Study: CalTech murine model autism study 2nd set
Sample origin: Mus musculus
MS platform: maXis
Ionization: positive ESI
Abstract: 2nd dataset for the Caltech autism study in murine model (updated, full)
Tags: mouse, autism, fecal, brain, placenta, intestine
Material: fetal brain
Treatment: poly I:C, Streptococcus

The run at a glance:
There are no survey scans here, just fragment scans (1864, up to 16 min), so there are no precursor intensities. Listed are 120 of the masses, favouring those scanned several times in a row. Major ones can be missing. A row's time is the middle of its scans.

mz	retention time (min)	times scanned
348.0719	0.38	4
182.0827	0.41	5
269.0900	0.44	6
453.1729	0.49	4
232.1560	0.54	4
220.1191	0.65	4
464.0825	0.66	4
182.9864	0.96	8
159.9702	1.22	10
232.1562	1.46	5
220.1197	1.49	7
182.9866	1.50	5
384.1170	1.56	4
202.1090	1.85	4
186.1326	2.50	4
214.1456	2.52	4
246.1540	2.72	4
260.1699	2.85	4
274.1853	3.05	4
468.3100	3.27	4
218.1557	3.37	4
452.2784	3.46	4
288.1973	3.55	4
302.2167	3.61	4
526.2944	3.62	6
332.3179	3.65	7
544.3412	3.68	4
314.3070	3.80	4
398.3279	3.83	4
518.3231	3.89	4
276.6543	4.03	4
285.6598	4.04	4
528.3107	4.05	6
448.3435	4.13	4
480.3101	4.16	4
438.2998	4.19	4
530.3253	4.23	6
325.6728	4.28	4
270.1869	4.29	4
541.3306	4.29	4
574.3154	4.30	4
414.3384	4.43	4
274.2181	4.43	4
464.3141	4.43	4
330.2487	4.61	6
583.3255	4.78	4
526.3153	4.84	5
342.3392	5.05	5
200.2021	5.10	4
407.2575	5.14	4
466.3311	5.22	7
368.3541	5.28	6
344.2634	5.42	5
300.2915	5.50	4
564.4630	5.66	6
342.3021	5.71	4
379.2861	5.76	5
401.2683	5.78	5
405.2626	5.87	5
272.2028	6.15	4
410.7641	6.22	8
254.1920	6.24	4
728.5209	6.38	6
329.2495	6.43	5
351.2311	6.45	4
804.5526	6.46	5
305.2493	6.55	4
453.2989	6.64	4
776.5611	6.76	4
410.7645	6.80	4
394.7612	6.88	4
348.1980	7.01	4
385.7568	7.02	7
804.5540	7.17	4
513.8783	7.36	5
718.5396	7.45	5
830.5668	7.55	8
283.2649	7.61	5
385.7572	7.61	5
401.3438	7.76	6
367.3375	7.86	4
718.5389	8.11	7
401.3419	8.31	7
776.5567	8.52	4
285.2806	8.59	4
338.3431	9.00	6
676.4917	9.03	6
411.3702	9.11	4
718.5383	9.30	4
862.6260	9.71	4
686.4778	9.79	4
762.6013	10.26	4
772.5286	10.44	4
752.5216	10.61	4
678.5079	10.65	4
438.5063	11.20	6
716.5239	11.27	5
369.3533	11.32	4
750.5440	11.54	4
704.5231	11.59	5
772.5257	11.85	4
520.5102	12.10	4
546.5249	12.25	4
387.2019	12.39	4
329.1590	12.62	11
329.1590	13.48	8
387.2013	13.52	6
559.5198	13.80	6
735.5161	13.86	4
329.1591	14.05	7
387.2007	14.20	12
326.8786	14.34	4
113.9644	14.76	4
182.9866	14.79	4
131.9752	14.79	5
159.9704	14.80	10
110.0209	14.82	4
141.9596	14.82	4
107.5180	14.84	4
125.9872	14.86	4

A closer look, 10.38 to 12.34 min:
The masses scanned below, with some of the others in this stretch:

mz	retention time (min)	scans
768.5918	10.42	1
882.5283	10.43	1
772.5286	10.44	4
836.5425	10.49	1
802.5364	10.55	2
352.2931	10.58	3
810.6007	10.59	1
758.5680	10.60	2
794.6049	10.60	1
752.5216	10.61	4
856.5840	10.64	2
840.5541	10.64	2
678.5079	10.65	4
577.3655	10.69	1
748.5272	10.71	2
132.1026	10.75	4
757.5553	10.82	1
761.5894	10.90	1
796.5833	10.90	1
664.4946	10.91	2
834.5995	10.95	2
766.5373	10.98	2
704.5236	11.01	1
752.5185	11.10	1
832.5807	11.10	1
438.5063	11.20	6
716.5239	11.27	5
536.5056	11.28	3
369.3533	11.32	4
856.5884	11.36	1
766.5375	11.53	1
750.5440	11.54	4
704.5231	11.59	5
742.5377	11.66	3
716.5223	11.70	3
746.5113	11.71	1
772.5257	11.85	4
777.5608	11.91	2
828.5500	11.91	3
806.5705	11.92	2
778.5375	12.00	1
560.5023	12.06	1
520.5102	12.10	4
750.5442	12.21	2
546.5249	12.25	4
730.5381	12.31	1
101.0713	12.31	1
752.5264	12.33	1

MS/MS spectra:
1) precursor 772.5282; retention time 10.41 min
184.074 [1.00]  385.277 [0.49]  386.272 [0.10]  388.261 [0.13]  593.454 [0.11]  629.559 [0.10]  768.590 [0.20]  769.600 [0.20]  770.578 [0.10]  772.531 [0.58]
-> Composition C45H75NO7P+; not identified further. Estimated probability 0.93. Class: Glycerophospholipids.
Annotated peaks:
- 772.531 C45H75NO7P+ (precursor)
- 629.559 C41H73O4+
- 388.261 C20H39NO4P+
- 184.074 C5H15NO4P+

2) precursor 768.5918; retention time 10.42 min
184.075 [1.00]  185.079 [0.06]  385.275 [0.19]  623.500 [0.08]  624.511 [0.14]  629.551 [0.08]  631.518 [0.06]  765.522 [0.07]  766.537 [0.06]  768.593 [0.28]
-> [M+H]+ of PC O-36:4, C44H82NO7P (rule-based lipid annotation).
Annotated peaks:
- 768.593 C44H83NO7P+ (precursor)
- 631.518 C43H67O3+
- 624.511 C37H71NO4P+
- 184.075 C5H15NO4P+

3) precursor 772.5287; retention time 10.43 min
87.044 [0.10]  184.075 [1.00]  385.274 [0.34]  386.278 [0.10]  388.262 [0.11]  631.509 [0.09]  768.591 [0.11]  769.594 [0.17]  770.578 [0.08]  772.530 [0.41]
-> Composition C45H75NO7P+; not identified further. Estimated probability 0.93.
Annotated peaks:
- 772.530 C45H75NO7P+ (precursor)
- 184.075 C5H15NO4P+
- 87.044 C4H7O2+

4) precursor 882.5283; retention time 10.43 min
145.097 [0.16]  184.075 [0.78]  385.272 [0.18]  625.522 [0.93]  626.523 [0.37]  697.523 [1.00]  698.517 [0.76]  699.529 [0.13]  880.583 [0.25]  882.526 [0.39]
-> PS 44:11, C50H76NO10P, [M+H]+; phosphatidylserine by its class-specific fragments. Only the total of carbons and double bonds is known.

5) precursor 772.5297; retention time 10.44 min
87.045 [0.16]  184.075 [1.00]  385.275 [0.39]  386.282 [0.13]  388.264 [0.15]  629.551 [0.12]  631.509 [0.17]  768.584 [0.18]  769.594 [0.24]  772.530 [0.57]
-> Composition C45H75NO7P+; not identified further. Estimated probability 0.93. Class: Glycerophospholipids.
Annotated peaks:
- 772.530 C45H75NO7P+ (precursor)
- 184.075 C5H15NO4P+
- 87.045 C4H7O2+

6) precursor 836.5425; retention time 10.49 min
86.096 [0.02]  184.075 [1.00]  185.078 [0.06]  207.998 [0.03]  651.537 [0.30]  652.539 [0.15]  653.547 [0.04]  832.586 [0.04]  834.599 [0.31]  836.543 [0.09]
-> PS 40:6, C46H78NO10P, [M+H]+; phosphatidylserine by its class-specific fragments. Sum composition; the individual chains are not resolved.

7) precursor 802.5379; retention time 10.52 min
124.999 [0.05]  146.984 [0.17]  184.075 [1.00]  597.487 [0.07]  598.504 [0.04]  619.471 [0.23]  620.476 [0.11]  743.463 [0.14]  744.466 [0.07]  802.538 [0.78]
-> Composition C44H78NNaO8P+; not identified further. Estimated probability 0.94. Class: Glycerophospholipids.
Annotated peaks:
- 744.466 C40H68NNaO8P+ (C4H10 lost)
- 743.463 C41H69NaO8P+ (C3H9N lost)

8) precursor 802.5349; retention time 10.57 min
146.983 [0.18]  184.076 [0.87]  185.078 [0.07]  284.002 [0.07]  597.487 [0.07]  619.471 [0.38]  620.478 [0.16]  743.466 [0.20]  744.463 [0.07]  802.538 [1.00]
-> Composition C44H78NNaO8P+; not identified further. Estimated probability 0.94. Class: Glycerophospholipids.
Annotated peaks:
- 744.463 C40H68NNaO8P+ (C4H10 lost)
- 743.466 C41H69NaO8P+ (C3H9N lost)
- 146.983 C2H5NaO4P+

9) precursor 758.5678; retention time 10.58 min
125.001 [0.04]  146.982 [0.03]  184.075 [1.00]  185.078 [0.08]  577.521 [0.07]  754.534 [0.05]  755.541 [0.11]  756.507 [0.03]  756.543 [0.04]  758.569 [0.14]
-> Tentatively the lipid PC 34:2 (C42H80NO8P, [M+H]+). Estimated probability 0.52.
Annotated peaks:
- 758.569 C42H81NO8P+ (precursor)
- 184.075 C5H15NO4P+

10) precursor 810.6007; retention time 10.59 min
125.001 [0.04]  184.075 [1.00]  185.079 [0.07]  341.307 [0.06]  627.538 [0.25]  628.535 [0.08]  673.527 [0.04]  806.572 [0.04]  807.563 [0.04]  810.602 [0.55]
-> Likely formula C46H84NO8P ([M+H]+, ion C46H85NO8P+). Estimated probability 0.96.
Annotated peaks:
- 810.602 C46H85NO8P+ (precursor)
- 628.535 C40H70NO4+
- 341.307 C21H41O3+
- 184.075 C5H15NO4P+
- 125.001 C2H6O4P+

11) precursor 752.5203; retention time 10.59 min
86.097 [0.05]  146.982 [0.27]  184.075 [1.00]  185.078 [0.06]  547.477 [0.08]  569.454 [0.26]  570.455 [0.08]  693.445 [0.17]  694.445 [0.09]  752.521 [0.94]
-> Ion formula probably C42H75NO8P+. Estimated probability 0.50.
Annotated peaks:
- 752.521 C42H75NO8P+ (precursor)
- 694.445 C38H65NO8P+ (C4H10 lost)
- 547.477 C35H63O4+
- 86.097 C5H12N+

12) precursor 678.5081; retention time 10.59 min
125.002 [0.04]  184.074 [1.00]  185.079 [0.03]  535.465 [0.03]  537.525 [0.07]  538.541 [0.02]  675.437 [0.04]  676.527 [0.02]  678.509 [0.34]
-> [M+H]+ of PC 28:0, C36H72NO8P (rule-based lipid annotation).
Annotated peaks:
- 678.509 C36H73NO8P+ (precursor)
- 184.074 C5H15NO4P+
- 125.002 C2H6O4P+

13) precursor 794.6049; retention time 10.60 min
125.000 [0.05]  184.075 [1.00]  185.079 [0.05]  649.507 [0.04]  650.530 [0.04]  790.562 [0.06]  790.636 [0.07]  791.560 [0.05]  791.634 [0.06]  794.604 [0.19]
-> Lipid: PC O-38:5 (C46H84NO7P, [M+H]+).
Annotated peaks:
- 794.604 C46H85NO7P+ (precursor)
- 650.530 C39H73NO4P+
- 125.000 C2H6O4P+

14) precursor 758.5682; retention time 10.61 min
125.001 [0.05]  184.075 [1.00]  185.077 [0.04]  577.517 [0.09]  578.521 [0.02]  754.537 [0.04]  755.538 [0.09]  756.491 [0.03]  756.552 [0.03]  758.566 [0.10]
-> Fragments are those of a phosphatidylcholine. Mass fits PC 34:2, C42H80NO8P, as [M+H]+.
Annotated peaks:
- 758.566 C42H81NO8P+ (precursor)
- 184.075 C5H15NO4P+
- 125.001 C2H6O4P+

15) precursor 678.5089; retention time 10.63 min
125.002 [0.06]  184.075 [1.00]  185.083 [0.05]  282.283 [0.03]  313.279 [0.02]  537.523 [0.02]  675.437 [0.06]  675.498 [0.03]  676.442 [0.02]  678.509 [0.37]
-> Fragments are those of a phosphatidylcholine. Mass fits PC 28:0, C36H72NO8P, as [M+H]+. Sum composition; the individual chains are not resolved.
Annotated peaks:
- 678.509 C36H73NO8P+ (precursor)
- 185.083 C9H13O4+
- 184.075 C5H15NO4P+
- 125.002 C2H6O4P+

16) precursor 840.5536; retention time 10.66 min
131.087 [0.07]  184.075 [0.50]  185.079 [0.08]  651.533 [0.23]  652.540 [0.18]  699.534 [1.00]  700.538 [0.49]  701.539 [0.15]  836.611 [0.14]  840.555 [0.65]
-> Composition C49H79NO8P+; not identified further. Estimated probability 0.99.
Annotated peaks:
- 840.555 C49H79NO8P+ (precursor)
- 184.075 C5H15NO4P+
- 131.087 C10H11+

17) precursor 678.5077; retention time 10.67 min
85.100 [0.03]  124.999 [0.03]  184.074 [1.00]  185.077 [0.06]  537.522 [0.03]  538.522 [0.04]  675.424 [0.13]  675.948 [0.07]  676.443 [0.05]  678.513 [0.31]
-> phosphatidylcholine; PC 28:0; C36H72NO8P; [M+H]+.
Annotated peaks:
- 678.513 C36H73NO8P+ (precursor)
- 184.074 C5H15NO4P+

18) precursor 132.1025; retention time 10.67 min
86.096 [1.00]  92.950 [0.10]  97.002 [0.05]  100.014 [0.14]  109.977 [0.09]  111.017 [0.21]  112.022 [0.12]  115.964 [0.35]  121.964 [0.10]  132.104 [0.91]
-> Likely formula C6H13NO2 ([M+H]+, ion C6H14NO2+). Estimated probability 0.97. Class: Carboxylic acids and derivatives.
Annotated peaks:
- 132.104 C6H14NO2+ (precursor)
- 86.096 C5H12N+ (CH2O2 lost)
Structure candidates for C6H13NO2 [M+H]+, most likely first:
- Leucine, CC(C)CC(N)C(=O)O (28%)
- Isoleucine, CCC(C)C(N)C(=O)O (9%)
- none of these (63%)

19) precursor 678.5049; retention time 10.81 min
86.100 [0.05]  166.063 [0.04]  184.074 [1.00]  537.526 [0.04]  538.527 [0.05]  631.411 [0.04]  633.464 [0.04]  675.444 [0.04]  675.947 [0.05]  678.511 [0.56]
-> Lipid: PC 28:0 (C36H72NO8P, [M+H]+).
Annotated peaks:
- 678.511 C36H73NO8P+ (precursor)
- 538.527 C34H68NO3+
- 184.074 C5H15NO4P+

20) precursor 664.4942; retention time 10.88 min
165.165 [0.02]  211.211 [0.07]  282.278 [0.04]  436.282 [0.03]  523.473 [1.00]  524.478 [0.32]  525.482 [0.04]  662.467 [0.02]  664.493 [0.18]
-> Lipid: PE 30:0 (C35H70NO8P, [M+H]+). Sum composition; the individual chains are not resolved.
Annotated peaks:
- 664.493 C35H71NO8P+ (precursor)
- 523.473 C33H63O4+
- 282.278 C18H36NO+

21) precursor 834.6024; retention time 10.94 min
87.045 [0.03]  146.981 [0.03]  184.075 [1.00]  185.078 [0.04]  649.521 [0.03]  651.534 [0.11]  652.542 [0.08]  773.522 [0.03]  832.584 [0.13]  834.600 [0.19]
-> [M+H]+ of PC 40:6, C48H84NO8P. Estimated probability 0.94.
Annotated peaks:
- 834.600 C48H85NO8P+ (precursor)
- 652.542 C39H75NO4P+

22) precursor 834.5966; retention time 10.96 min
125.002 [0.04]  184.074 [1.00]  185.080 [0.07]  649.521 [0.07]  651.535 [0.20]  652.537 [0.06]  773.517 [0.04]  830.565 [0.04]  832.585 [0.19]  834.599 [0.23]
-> [M+H]+ of PC 40:6, C48H84NO8P. Estimated probability 0.91.
Annotated peaks:
- 834.599 C48H85NO8P+ (precursor)
- 184.074 C5H15NO4P+
- 125.002 C2H6O4P+

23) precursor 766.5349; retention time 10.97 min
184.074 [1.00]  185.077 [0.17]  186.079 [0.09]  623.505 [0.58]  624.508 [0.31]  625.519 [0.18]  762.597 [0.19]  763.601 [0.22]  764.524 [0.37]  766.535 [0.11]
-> Composition C41H78NNaO8P+; not identified further. Estimated probability 0.93. Class: Glycerophospholipids. Another ion of the same compound would help confirm this.
Annotated peaks:
- 766.535 C41H78NNaO8P+ (precursor)
- 625.519 C39H70NaO4+

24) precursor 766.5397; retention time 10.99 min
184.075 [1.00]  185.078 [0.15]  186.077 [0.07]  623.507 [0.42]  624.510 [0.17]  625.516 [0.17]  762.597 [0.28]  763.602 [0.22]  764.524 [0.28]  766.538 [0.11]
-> Formula only (level 4): ion C43H77NO8P+; adduct uncertain.

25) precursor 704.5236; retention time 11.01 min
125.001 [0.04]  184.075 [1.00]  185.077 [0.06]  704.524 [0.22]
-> phosphatidylcholine; PC 30:1; C38H74NO8P; [M+H]+.
Annotated peaks:
- 704.524 C38H75NO8P+ (precursor)
- 184.075 C5H15NO4P+
- 125.001 C2H6O4P+

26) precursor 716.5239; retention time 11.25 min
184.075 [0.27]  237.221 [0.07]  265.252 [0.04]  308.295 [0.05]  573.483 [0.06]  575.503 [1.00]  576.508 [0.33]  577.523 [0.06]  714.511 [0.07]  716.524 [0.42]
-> Composition C39H75NO8P+; not identified further. Estimated probability 1.00.
Annotated peaks:
- 716.524 C39H75NO8P+ (precursor)
- 577.523 C37H69O4+
- 308.295 C20H38NO+
- 237.221 C16H29O+

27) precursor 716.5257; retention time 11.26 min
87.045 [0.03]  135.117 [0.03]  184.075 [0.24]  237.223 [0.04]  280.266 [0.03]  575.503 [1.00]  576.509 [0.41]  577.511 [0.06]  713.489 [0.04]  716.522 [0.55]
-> Composition C39H75NO8P+; not identified further. Estimated probability 1.00.
Annotated peaks:
- 716.522 C39H75NO8P+ (precursor)
- 184.075 C5H15NO4P+

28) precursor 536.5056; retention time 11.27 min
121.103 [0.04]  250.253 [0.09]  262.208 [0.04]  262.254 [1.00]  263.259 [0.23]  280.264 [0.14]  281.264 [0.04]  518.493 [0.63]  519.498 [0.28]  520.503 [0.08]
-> Likely formula C34H65NO3 ([M+H]+, ion C34H66NO3+). Estimated probability 0.99.
Annotated peaks:
- 518.493 C34H64NO2+ (H2O lost)
- 280.264 C18H34NO+
- 262.254 C18H32N+
- 250.253 C17H32N+

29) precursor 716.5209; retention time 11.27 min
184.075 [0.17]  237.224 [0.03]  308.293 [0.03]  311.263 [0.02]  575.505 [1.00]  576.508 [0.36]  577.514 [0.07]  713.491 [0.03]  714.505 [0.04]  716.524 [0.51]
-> Composition C39H75NO8P+; not identified further. Estimated probability 1.00.
Annotated peaks:
- 716.524 C39H75NO8P+ (precursor)
- 575.505 C37H67O4+

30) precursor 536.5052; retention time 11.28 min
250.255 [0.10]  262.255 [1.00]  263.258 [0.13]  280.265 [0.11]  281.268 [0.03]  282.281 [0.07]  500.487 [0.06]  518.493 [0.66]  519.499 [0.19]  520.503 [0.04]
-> Likely formula C34H65NO3 ([M+H]+, ion C34H66NO3+). Estimated probability 0.99. Class: Sphingolipids.
Annotated peaks:
- 518.493 C34H64NO2+ (H2O lost)
- 500.487 C34H62NO+ (2 H2O lost)
- 282.281 C18H36NO+
- 280.265 C18H34NO+
- 262.255 C18H32N+
- 250.255 C17H32N+

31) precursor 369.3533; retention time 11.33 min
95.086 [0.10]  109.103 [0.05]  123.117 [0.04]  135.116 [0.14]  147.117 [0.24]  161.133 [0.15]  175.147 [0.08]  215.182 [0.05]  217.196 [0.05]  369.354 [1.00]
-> Composition C27H45+; not identified further. Estimated probability 1.00.
Annotated peaks:
- 369.354 C27H45+ (precursor)
- 217.196 C16H25+
- 215.182 C16H23+
- 161.133 C12H17+
- 147.117 C11H15+
- 123.117 C9H15+
- 109.103 C8H13+
- 95.086 C7H11+

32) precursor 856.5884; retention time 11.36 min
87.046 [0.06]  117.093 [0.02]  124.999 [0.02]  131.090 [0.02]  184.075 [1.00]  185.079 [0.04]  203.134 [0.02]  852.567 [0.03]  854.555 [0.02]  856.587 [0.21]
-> Fragments are those of a phosphatidylcholine. Mass fits PC 42:9, C50H82NO8P, as [M+H]+.
Annotated peaks:
- 856.587 C50H83NO8P+ (precursor)
- 184.075 C5H15NO4P+
- 87.046 C4H7O2+

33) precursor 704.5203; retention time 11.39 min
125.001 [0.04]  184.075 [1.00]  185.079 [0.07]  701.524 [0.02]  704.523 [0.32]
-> PC 30:1, C38H74NO8P, [M+H]+; phosphatidylcholine by its class-specific fragments.

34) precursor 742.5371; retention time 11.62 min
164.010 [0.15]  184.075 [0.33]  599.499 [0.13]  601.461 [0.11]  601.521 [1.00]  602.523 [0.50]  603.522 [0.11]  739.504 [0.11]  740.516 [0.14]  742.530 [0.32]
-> Ion formula probably C41H77NO8P+. Estimated probability 0.89. Class: Glycerophospholipids. This scan alone may not settle the call.
Annotated peaks:
- 601.521 C39H69O4+
- 601.461 C34H66O6P+

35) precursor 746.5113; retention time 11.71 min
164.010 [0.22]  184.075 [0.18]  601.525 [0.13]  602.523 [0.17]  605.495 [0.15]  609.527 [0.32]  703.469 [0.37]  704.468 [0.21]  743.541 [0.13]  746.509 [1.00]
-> Composition C41H74NNaO7P+; not identified further. Estimated probability 0.91. Class: Glycerophospholipids.
Annotated peaks:
- 746.509 C41H74NNaO7P+ (precursor)
- 704.468 C38H68NNaO7P+ (C3H6 lost)
- 703.469 C39H69NaO7P+ (C2H5N lost)
- 609.527 C39H70NaO3+

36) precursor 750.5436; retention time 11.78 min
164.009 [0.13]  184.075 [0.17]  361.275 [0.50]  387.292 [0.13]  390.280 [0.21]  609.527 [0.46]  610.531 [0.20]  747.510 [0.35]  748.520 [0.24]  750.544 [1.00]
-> Composition C43H77NO7P+; not identified further. Estimated probability 0.99. Class: Glycerophospholipids.
Annotated peaks:
- 750.544 C43H77NO7P+ (precursor)
- 387.292 C25H39O3+
- 361.275 C23H37O3+
- 184.075 C5H15NO4P+

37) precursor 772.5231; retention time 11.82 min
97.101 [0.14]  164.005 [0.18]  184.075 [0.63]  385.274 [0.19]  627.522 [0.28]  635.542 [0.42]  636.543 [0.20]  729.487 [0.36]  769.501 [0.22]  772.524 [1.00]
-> Composition C43H76NNaO7P+; not identified further. Another ion of the same compound would help confirm this. Estimated probability 0.91.
Annotated peaks:
- 772.524 C43H76NNaO7P+ (precursor)
- 729.487 C41H71NaO7P+ (C2H5N lost)
- 635.542 C41H72NaO3+
- 97.101 C7H13+

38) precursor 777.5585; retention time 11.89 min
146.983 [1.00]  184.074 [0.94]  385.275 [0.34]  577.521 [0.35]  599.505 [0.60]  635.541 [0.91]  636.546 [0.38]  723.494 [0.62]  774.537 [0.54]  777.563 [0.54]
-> No confident formula. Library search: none.

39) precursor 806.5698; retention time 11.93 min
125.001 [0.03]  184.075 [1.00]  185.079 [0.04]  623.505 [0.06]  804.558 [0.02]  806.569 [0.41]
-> PC 38:6, C46H80NO8P, [M+H]+; phosphatidylcholine by its class-specific fragments.
Annotated peaks:
- 806.569 C46H81NO8P+ (precursor)
- 184.075 C5H15NO4P+

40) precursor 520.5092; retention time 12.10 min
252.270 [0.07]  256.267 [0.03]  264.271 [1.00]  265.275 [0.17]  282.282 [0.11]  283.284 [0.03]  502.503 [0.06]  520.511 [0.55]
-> [M+H-H2O]+ of Cer 18:1;O2/16:0, C34H67NO3 (rule-based lipid annotation). Double-bond positions are not determined.
Annotated peaks:
- 520.511 C34H66NO2+ (precursor)
- 502.503 C34H64NO+ (H2O lost)
- 282.282 C18H36NO+
- 264.271 C18H34N+
- 252.270 C17H34N+

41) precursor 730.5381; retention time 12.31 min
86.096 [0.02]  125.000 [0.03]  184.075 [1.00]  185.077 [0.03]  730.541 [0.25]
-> phosphatidylcholine; PC 32:2; C40H76NO8P; [M+H]+. Only the total of carbons and double bonds is known.
Annotated peaks:
- 730.541 C40H77NO8P+ (precursor)
- 184.075 C5H15NO4P+

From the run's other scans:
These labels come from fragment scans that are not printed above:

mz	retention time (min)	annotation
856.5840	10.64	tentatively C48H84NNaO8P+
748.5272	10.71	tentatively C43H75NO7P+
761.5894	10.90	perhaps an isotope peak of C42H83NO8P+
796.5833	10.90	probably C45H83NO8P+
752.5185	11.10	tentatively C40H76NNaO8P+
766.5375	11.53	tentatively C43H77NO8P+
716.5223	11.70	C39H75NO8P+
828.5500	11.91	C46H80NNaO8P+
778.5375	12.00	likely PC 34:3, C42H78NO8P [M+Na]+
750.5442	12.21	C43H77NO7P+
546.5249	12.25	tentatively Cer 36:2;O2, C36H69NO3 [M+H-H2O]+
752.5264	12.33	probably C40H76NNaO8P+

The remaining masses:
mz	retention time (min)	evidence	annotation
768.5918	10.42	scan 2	PC O-36:4, C44H82NO7P [M+H]+
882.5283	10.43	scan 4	PS 44:11, C50H76NO10P [M+H]+
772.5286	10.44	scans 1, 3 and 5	C45H75NO7P+
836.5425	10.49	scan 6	PS 40:6, C46H78NO10P [M+H]+
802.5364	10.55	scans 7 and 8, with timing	C44H78NNaO8P+, though it may just be [M+2Na-H]+ of the molecule that gives 758.5680 (PC 34:2)
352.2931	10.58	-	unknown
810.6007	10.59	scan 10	probably C46H84NO8P [M+H]+
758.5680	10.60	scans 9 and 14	PC 34:2, C42H80NO8P [M+H]+
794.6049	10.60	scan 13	PC O-38:5, C46H84NO7P [M+H]+
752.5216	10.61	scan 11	tentatively C42H75NO8P+
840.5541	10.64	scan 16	C49H79NO8P+
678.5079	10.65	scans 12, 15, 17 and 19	PC 28:0, C36H72NO8P [M+H]+
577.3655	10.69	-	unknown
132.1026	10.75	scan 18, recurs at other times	probably C6H13NO2 [M+H]+ (perhaps background, or a peak's tail)
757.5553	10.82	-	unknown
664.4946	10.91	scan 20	PE 30:0, C35H70NO8P [M+H]+
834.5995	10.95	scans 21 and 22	PC 40:6, C48H84NO8P [M+H]+
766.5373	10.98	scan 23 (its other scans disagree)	probably C41H78NNaO8P+
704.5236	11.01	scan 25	PC 30:1, C38H74NO8P [M+H]+
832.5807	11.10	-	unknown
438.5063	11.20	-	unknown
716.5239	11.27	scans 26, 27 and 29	C39H75NO8P+
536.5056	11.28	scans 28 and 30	probably C34H65NO3 [M+H]+
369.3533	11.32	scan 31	C27H45+
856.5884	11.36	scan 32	PC 42:9, C50H82NO8P [M+H]+
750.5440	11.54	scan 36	C43H77NO7P+
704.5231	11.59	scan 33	PC 30:1, C38H74NO8P [M+H]+
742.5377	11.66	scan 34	tentatively C41H77NO8P+
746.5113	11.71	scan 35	C41H74NNaO7P+
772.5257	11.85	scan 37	probably C43H76NNaO7P+
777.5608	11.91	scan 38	unknown
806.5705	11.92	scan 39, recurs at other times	PC 38:6, C46H80NO8P [M+H]+ (perhaps background, or a peak's tail)
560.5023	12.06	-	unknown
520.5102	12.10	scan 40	Cer 18:1;O2/16:0, C34H67NO3 [M+H-H2O]+
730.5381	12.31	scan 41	PC 32:2, C40H76NO8P [M+H]+
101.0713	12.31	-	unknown